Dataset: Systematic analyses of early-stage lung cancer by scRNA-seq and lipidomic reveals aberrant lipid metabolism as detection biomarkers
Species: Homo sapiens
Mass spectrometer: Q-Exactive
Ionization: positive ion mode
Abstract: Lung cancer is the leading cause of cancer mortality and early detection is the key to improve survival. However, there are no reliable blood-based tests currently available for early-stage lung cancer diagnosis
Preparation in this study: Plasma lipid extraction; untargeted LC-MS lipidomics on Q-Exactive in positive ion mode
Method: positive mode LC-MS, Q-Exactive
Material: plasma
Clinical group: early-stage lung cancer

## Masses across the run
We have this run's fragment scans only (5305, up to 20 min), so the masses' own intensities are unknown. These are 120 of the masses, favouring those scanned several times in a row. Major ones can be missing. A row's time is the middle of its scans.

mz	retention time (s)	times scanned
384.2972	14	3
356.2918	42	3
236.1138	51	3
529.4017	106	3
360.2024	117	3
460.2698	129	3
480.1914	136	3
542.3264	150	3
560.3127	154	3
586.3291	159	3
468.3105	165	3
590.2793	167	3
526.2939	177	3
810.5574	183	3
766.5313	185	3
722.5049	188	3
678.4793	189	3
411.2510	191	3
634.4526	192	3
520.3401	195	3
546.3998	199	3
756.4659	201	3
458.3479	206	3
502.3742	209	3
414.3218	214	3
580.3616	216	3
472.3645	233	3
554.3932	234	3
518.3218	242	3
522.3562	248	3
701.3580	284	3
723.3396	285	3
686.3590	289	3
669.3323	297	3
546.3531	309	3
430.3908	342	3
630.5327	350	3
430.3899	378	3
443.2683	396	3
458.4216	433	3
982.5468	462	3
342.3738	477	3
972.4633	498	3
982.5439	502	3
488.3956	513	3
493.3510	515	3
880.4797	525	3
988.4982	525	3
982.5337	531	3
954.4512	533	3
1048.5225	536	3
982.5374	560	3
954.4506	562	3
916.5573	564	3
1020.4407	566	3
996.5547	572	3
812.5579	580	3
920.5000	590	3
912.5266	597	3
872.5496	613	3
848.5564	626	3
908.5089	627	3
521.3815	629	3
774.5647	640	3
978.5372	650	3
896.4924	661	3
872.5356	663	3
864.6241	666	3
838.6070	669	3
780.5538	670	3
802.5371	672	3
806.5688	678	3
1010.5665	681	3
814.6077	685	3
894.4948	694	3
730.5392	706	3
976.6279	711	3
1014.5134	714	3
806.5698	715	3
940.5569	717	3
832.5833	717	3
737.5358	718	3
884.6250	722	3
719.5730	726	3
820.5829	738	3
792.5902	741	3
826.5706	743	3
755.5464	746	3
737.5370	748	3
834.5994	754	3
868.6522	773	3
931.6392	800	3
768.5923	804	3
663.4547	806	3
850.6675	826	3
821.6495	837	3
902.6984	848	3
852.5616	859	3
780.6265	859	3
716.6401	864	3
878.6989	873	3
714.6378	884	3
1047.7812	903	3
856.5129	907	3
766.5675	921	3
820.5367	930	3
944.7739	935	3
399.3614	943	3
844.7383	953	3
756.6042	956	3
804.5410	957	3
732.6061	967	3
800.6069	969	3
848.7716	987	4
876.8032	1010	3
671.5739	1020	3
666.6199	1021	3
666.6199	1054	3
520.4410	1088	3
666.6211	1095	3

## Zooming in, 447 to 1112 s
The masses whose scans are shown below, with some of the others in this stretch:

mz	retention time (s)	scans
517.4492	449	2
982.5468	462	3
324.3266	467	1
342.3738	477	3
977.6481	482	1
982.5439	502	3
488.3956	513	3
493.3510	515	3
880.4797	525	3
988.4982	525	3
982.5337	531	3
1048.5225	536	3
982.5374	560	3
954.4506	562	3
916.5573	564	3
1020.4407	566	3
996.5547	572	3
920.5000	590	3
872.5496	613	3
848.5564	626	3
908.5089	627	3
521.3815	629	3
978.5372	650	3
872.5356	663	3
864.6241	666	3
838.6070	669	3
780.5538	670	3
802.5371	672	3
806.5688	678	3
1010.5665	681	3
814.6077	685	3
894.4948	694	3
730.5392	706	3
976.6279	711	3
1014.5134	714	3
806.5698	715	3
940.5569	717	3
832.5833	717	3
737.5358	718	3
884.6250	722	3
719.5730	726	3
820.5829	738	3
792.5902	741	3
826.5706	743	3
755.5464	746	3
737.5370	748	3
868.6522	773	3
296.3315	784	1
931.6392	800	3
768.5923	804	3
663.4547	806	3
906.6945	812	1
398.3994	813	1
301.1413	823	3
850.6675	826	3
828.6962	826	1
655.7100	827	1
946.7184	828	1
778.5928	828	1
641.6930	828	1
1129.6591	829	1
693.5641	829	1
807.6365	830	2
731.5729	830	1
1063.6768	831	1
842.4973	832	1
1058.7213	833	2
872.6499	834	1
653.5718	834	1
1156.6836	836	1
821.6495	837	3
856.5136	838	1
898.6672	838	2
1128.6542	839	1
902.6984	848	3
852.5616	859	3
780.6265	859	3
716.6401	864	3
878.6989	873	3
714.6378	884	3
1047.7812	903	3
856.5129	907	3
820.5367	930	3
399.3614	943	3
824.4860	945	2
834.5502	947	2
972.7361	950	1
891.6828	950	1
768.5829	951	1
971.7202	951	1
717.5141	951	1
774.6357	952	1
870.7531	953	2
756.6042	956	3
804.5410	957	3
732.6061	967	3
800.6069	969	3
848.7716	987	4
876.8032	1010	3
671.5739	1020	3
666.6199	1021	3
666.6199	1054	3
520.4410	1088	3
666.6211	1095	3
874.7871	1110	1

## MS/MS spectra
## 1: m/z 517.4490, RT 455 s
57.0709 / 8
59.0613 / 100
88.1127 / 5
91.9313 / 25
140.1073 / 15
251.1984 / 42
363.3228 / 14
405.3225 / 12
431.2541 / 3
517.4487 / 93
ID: By mass alone: 88.1127 C5H14N+, 59.0613 C2H7N2+, 57.0709 C4H9+.

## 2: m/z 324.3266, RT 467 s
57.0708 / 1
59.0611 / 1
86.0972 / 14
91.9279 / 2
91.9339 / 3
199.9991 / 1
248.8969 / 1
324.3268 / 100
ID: [M+H]+ of C21H41NO; a weak lead is 1-piperidin-1-ylhexadecan-1-one, CCCCCCCCCCCCCCCC(=O)N1CCCCC1 or something close to it. (p = 0.51).
Possible structures for C21H41NO [M+H]+ (probability):
- 1-piperidin-1-ylhexadecan-1-one, CCCCCCCCCCCCCCCC(=O)N1CCCCC1, p=0.46
- none of these, p=0.54
Peaks:
- 324.3268: precursor
- 86.0972: C5H12N+
- 57.0708: C4H9+

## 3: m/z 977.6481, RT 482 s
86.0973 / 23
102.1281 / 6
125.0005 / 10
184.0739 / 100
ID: By mass alone: 102.1281 C6H16N+, 86.0973 C5H12N+.

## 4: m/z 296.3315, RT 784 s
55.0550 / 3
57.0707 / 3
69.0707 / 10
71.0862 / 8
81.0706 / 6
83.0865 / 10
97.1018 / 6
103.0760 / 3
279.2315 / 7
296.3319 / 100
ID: Ion formula C20H42N+; adduct and structure open. (p = 1.00).
Peaks:
- 296.3319: precursor
- 97.1018: C7H13+
- 83.0865: C6H11+
- 81.0706: C6H9+
- 71.0862: C5H11+
- 69.0707: C5H9+
- 57.0707: C4H9+
- 55.0550: C4H7+

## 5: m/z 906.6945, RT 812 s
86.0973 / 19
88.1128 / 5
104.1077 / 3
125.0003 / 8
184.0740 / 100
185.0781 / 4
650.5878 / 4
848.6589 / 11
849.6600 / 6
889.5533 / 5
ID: Tentative composition C53H97NO8P+.
Peaks:
- 848.6589: C50H91NO7P+ (loss of C3H6O)
- 125.0003: C2H6O4P+
- 88.1128: C5H14N+
- 86.0973: C5H12N+

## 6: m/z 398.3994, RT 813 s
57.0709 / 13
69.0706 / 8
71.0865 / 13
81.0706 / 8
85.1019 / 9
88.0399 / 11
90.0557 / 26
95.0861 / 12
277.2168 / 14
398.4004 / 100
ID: Likely formula C25H51NO2 ([M+H]+, ion C25H52NO2+). This scan alone may not settle the call. (p = 0.86).
Peaks:
- 398.4004: precursor
- 95.0861: C7H11+
- 90.0557: C3H8NO2+
- 88.0399: C3H6NO2+
- 85.1019: C6H13+
- 81.0706: C6H9+
- 71.0865: C5H11+
- 69.0706: C5H9+
- 57.0709: C4H9+

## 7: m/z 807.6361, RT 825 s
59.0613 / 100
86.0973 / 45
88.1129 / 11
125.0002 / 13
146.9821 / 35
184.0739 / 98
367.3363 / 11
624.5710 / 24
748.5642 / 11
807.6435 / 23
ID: Tentative composition C45H89N2NaO6P+. (p = 0.76).
Peaks:
- 807.6435: precursor
- 748.5642: C42H80NNaO6P+ (loss of C3H9N)
- 88.1129: C5H14N+
- 86.0973: C5H12N+
- 59.0613: C2H7N2+

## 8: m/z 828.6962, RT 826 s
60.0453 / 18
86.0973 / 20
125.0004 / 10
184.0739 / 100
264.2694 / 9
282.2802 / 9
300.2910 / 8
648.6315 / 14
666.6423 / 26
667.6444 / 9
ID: Precursor loses C6H10O5 to 666.6423, C6H12O6 to 648.6315. By mass alone: 86.0973 C5H12N+, 60.0453 C2H6NO+.

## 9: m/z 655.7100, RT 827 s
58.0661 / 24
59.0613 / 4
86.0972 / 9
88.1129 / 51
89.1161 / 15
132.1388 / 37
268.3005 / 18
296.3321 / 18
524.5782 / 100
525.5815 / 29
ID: By mass alone: 132.1388 C7H18NO+, 88.1129 C5H14N+, 86.0972 C5H12N+, 58.0661 C3H8N+.

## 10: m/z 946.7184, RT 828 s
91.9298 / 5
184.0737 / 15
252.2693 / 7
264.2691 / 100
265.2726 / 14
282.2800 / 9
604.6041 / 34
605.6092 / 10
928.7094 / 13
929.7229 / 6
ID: Likely formula C52H99NO13 ([M+H]+, ion C52H100NO13+). (p = 0.86). Likely class: Sphingolipids.
Peaks:
- 928.7094: C52H98NO12+ (loss of H2O)
- 604.6041: C40H78NO2+
- 282.2800: C18H36NO+
- 264.2691: C18H34N+
- 252.2693: C17H34N+

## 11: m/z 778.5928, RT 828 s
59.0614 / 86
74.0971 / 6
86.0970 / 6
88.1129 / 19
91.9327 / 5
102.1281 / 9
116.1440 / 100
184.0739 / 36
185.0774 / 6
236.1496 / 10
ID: By mass alone: 116.1440 C7H18N+, 102.1281 C6H16N+, 88.1129 C5H14N+, 86.0970 C5H12N+, 74.0971 C4H12N+, 59.0614 C2H7N2+.

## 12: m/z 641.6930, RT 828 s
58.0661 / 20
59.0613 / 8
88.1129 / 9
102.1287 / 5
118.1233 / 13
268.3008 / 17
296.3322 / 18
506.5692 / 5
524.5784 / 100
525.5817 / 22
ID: By mass alone: 118.1233 C6H16NO+, 88.1129 C5H14N+, 59.0613 C2H7N2+, 58.0661 C3H8N+.

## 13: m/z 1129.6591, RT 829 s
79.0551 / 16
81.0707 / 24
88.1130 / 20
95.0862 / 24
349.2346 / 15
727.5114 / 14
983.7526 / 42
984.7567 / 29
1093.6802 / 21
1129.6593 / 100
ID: By mass alone: 95.0862 C7H11+, 88.1130 C5H14N+, 81.0707 C6H9+, 79.0551 C6H7+.

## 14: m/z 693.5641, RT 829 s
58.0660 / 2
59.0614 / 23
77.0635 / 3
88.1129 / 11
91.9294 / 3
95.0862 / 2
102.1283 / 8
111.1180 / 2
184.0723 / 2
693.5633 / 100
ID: Ion formula C40H78NaO7+; adduct and structure open. Another ion of the same compound would help confirm this.

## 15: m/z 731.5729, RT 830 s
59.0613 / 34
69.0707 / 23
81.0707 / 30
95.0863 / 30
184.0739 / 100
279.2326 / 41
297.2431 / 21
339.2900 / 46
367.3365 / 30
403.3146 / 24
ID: Tentatively the lipid PE O-36:2 (C41H80NO7P, [M+H]+). What was isolated is the M+1 isotope of that ion. (p = 0.52)

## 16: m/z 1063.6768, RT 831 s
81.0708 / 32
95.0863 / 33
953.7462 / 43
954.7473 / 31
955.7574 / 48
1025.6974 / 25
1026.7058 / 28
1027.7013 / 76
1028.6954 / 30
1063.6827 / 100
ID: Precursor loses HCl to 1027.7013. By mass alone: 95.0863 C7H11+, 81.0708 C6H9+.

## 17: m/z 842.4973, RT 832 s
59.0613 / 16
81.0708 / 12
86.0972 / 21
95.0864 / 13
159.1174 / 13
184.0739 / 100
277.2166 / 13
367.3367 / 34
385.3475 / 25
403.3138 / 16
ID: By mass alone: 95.0864 C7H11+, 86.0972 C5H12N+, 81.0708 C6H9+, 59.0613 C2H7N2+.

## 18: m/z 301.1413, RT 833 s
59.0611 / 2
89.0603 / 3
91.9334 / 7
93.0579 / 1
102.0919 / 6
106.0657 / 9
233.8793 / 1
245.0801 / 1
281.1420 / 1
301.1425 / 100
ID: Precursor loses C4H8 to 245.0801. By mass alone: 106.0657 C7H8N+, 89.0603 C4H9O2+, 59.0611 C2H7N2+. Often a marker: 89.0603 (polyethylene glycol unit); isomers are possible.

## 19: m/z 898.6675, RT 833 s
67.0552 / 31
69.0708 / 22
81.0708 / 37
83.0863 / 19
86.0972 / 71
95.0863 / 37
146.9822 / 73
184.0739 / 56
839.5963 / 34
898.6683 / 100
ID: Precursor loses C3H9N to 839.5963. By mass alone: 95.0863 C7H11+, 86.0972 C5H12N+, 83.0863 C6H11+, 81.0708 C6H9+, 69.0708 C5H9+, 67.0552 C5H7+.

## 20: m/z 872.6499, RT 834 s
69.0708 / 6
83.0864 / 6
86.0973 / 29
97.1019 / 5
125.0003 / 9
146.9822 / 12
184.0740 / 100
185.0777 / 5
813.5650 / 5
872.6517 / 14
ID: Tentative composition C50H92NNaO7P+. Another ion of the same compound would help confirm this. (p = 0.85).
Peaks:
- 872.6517: precursor
- 146.9822: C2H5NaO4P+
- 97.1019: C7H13+
- 86.0973: C5H12N+
- 83.0864: C6H11+
- 69.0708: C5H9+

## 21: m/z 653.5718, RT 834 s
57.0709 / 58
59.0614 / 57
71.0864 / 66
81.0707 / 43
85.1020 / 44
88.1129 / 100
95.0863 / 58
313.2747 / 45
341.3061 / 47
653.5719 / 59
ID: Tentative composition C40H77O6+. (p = 0.53).
Peaks:
- 653.5719: precursor
- 341.3061: C21H41O3+
- 313.2747: C19H37O3+
- 95.0863: C7H11+
- 85.1020: C6H13+
- 81.0707: C6H9+
- 71.0864: C5H11+
- 57.0709: C4H9+

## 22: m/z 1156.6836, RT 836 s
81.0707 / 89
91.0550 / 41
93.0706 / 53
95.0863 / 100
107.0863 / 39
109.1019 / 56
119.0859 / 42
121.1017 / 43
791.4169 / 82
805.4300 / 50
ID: By mass alone: 109.1019 C8H13+, 107.0863 C8H11+, 95.0863 C7H11+, 93.0706 C7H9+, 91.0550 C7H7+, 81.0707 C6H9+. Often a marker: 91.0550 (benzyl or tropylium); isomers are possible.

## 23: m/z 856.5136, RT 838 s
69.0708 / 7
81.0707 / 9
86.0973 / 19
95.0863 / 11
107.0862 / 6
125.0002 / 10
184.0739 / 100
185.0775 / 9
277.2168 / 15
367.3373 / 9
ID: By mass alone: 107.0862 C8H11+, 95.0863 C7H11+, 86.0973 C5H12N+, 81.0707 C6H9+, 69.0708 C5H9+.

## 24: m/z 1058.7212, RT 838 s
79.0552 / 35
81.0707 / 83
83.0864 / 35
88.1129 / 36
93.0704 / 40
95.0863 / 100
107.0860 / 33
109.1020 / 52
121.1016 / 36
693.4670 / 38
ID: By mass alone: 109.1020 C8H13+, 107.0860 C8H11+, 95.0863 C7H11+, 93.0704 C7H9+, 88.1129 C5H14N+, 83.0864 C6H11+, 81.0707 C6H9+, 79.0552 C6H7+.

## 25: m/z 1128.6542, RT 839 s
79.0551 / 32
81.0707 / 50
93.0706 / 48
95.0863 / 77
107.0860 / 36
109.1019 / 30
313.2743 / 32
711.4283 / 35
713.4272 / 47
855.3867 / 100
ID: By mass alone: 109.1019 C8H13+, 107.0860 C8H11+, 95.0863 C7H11+, 93.0706 C7H9+, 81.0707 C6H9+, 79.0551 C6H7+.

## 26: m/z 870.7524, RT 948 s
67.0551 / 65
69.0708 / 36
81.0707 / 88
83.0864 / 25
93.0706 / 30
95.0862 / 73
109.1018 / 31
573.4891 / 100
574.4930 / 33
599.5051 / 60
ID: [M+NH4]+ of TG 52:5, C55H96O6 (rule-based lipid annotation).
Peaks:
- 599.5051: C39H67O4+
- 573.4891: C37H65O4+
- 109.1018: C8H13+
- 95.0862: C7H11+
- 93.0706: C7H9+
- 83.0864: C6H11+
- 81.0707: C6H9+
- 69.0708: C5H9+
- 67.0551: C5H7+

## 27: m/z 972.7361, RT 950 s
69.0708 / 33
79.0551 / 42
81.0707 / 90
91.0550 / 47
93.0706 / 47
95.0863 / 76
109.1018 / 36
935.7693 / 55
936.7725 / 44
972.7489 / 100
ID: By mass alone: 109.1018 C8H13+, 95.0863 C7H11+, 93.0706 C7H9+, 91.0550 C7H7+, 81.0707 C6H9+, 79.0551 C6H7+, 69.0708 C5H9+. Often a marker: 91.0550 (benzyl or tropylium); isomers are possible.

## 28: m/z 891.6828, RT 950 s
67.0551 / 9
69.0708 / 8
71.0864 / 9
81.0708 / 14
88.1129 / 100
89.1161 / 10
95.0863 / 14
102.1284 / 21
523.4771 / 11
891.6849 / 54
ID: Appears at about the same time as scan 26, and together they fit one molecule, C55H96O6, as [M+NH4]+ there and [M+K]+ here. Without that clue: By mass alone: 102.1284 C6H16N+, 95.0863 C7H11+, 88.1129 C5H14N+, 81.0708 C6H9+, 71.0864 C5H11+, 69.0708 C5H9+, 67.0551 C5H7+.

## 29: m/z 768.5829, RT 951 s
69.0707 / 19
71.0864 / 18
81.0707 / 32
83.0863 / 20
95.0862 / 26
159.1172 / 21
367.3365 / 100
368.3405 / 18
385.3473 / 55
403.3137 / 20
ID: Tentative composition C40H82NO12+. The call may need more than this one scan. (p = 0.61).
Possible structures for C40H78O12 [M+NH4]+ (probability):
- CCCCCCCCCCCC(=O)OCCOCCOCCOCCOCCOCCOCCOCCOCCOC(=O)CCCCCCCCC, p=0.23
- none of these, p=0.77
Peaks:
- 385.3473: C27H45O+
- 367.3365: C27H43+
- 159.1172: C12H15+
- 95.0862: C7H11+
- 83.0863: C6H11+
- 81.0707: C6H9+
- 71.0864: C5H11+
- 69.0707: C5H9+

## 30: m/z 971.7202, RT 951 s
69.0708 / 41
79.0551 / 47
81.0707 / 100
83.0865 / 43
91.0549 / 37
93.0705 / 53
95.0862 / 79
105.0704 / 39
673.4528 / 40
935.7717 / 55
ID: By mass alone: 105.0704 C8H9+, 95.0862 C7H11+, 93.0705 C7H9+, 91.0549 C7H7+, 83.0865 C6H11+, 81.0707 C6H9+, 79.0551 C6H7+, 69.0708 C5H9+. Often a marker: 91.0549 (benzyl or tropylium); isomers are possible.

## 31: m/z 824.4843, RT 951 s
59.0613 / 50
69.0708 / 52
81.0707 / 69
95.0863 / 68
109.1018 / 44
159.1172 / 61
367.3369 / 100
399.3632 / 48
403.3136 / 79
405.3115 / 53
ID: By mass alone: 109.1018 C8H13+, 95.0863 C7H11+, 81.0707 C6H9+, 69.0708 C5H9+, 59.0613 C2H7N2+.

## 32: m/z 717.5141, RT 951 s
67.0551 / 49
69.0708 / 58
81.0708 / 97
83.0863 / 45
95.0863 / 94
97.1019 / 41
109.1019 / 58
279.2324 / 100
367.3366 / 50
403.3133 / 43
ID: By mass alone: 109.1019 C8H13+, 97.1019 C7H13+, 95.0863 C7H11+, 83.0863 C6H11+, 81.0708 C6H9+, 69.0708 C5H9+, 67.0551 C5H7+.

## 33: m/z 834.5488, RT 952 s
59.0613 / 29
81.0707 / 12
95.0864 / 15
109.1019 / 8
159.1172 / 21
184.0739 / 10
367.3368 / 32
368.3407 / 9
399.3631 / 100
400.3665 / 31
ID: By mass alone: 109.1019 C8H13+, 95.0864 C7H11+, 81.0707 C6H9+, 59.0613 C2H7N2+.

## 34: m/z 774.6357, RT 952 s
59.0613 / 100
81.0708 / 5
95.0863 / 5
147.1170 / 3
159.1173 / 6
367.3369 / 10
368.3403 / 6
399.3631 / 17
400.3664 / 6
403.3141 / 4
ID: By mass alone: 95.0863 C7H11+, 81.0708 C6H9+, 59.0613 C2H7N2+.

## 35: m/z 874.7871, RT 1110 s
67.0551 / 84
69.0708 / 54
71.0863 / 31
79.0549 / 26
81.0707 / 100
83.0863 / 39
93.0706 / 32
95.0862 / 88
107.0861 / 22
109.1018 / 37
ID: Tentative composition C55H104NO6+.
Peaks:
- 109.1018: C8H13+
- 107.0861: C8H11+
- 95.0862: C7H11+
- 93.0706: C7H9+
- 83.0863: C6H11+
- 81.0707: C6H9+
- 79.0549: C6H7+
- 71.0863: C5H11+
- 69.0708: C5H9+
- 67.0551: C5H7+

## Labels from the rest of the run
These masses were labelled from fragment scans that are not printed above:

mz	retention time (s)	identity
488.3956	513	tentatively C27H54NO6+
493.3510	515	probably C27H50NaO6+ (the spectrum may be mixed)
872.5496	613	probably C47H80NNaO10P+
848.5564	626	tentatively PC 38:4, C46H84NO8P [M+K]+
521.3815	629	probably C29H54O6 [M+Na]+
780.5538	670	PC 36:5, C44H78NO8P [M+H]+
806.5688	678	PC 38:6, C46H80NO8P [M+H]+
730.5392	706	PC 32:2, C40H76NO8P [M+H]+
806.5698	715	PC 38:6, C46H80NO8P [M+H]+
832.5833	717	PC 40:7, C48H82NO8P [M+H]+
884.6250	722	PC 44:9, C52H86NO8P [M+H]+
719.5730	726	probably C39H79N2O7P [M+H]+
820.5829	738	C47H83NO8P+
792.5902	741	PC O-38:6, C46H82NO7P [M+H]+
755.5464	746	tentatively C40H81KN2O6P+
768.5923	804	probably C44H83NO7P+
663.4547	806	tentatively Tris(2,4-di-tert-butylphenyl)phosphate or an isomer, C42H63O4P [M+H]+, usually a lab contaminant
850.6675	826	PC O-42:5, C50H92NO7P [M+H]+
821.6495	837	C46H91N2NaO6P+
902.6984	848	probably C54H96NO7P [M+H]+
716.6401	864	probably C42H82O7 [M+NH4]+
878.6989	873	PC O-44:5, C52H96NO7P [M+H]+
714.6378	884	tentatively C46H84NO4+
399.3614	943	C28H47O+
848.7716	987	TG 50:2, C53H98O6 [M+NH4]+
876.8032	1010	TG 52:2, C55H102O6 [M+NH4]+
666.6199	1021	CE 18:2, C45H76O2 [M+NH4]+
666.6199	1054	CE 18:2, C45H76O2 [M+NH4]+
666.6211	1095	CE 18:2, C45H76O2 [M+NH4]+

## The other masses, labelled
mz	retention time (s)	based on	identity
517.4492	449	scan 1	no label
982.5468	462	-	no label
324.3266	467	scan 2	tentatively 1-piperidin-1-ylhexadecan-1-one or an isomer, C21H41NO [M+H]+
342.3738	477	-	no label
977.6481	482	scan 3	no label
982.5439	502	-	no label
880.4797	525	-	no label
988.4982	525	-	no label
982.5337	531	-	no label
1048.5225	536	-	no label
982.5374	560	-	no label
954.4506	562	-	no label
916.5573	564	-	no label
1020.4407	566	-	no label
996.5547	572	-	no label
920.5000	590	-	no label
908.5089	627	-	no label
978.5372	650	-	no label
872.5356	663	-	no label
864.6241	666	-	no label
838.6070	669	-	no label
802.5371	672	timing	probably [M+Na]+ of the molecule that gives 780.5538 (PC 36:5)
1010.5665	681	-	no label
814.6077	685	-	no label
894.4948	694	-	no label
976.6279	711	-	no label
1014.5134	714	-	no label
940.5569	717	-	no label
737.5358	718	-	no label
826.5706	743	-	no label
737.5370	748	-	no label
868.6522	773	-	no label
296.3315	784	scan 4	C20H42N+
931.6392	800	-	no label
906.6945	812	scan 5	tentatively C53H97NO8P+
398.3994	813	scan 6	probably C25H51NO2 [M+H]+
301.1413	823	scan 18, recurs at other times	no label (perhaps background, or a peak's tail)
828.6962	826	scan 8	no label
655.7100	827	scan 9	no label
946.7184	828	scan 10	probably C52H99NO13 [M+H]+
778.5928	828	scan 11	no label
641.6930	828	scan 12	no label
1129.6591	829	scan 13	no label
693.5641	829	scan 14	probably C40H78NaO7+
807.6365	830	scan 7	tentatively C45H89N2NaO6P+
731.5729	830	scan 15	perhaps an isotope peak of C41H81NO7P+
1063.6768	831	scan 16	no label
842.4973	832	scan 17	no label
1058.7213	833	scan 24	no label
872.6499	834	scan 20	tentatively C50H92NNaO7P+
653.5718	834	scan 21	tentatively C40H77O6+
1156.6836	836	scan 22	no label
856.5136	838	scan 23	no label
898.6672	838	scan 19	no label
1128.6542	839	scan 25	no label
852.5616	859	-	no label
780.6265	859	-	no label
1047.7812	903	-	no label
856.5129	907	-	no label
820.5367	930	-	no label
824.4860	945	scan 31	no label
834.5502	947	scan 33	no label
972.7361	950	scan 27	no label
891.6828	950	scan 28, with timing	probably [M+K]+ of the molecule that gives 870.7531 (TG 52:5)
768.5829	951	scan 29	tentatively C40H82NO12+
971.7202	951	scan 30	no label
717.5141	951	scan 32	no label
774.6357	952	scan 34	no label
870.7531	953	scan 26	TG 52:5, C55H96O6 [M+NH4]+
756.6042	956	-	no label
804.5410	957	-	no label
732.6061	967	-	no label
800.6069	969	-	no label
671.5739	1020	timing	probably [M+Na]+ of the molecule that gives 666.6199 (CE 18:2)
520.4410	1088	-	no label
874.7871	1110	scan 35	tentatively C55H104NO6+

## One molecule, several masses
- At 670 s, 2 masses probably come from one molecule, PC 36:5 (C44H78NO8P): 780.5538 [M+H]+ and 802.5371 [M+Na]+.
- At 953 s, 2 masses probably come from one molecule, TG 52:5 (C55H96O6): 870.7531 [M+NH4]+ and 891.6828 [M+K]+.
- At 1021 s, 2 masses probably come from one molecule, CE 18:2 (C45H76O2): 666.6199 [M+NH4]+ and 671.5739 [M+Na]+.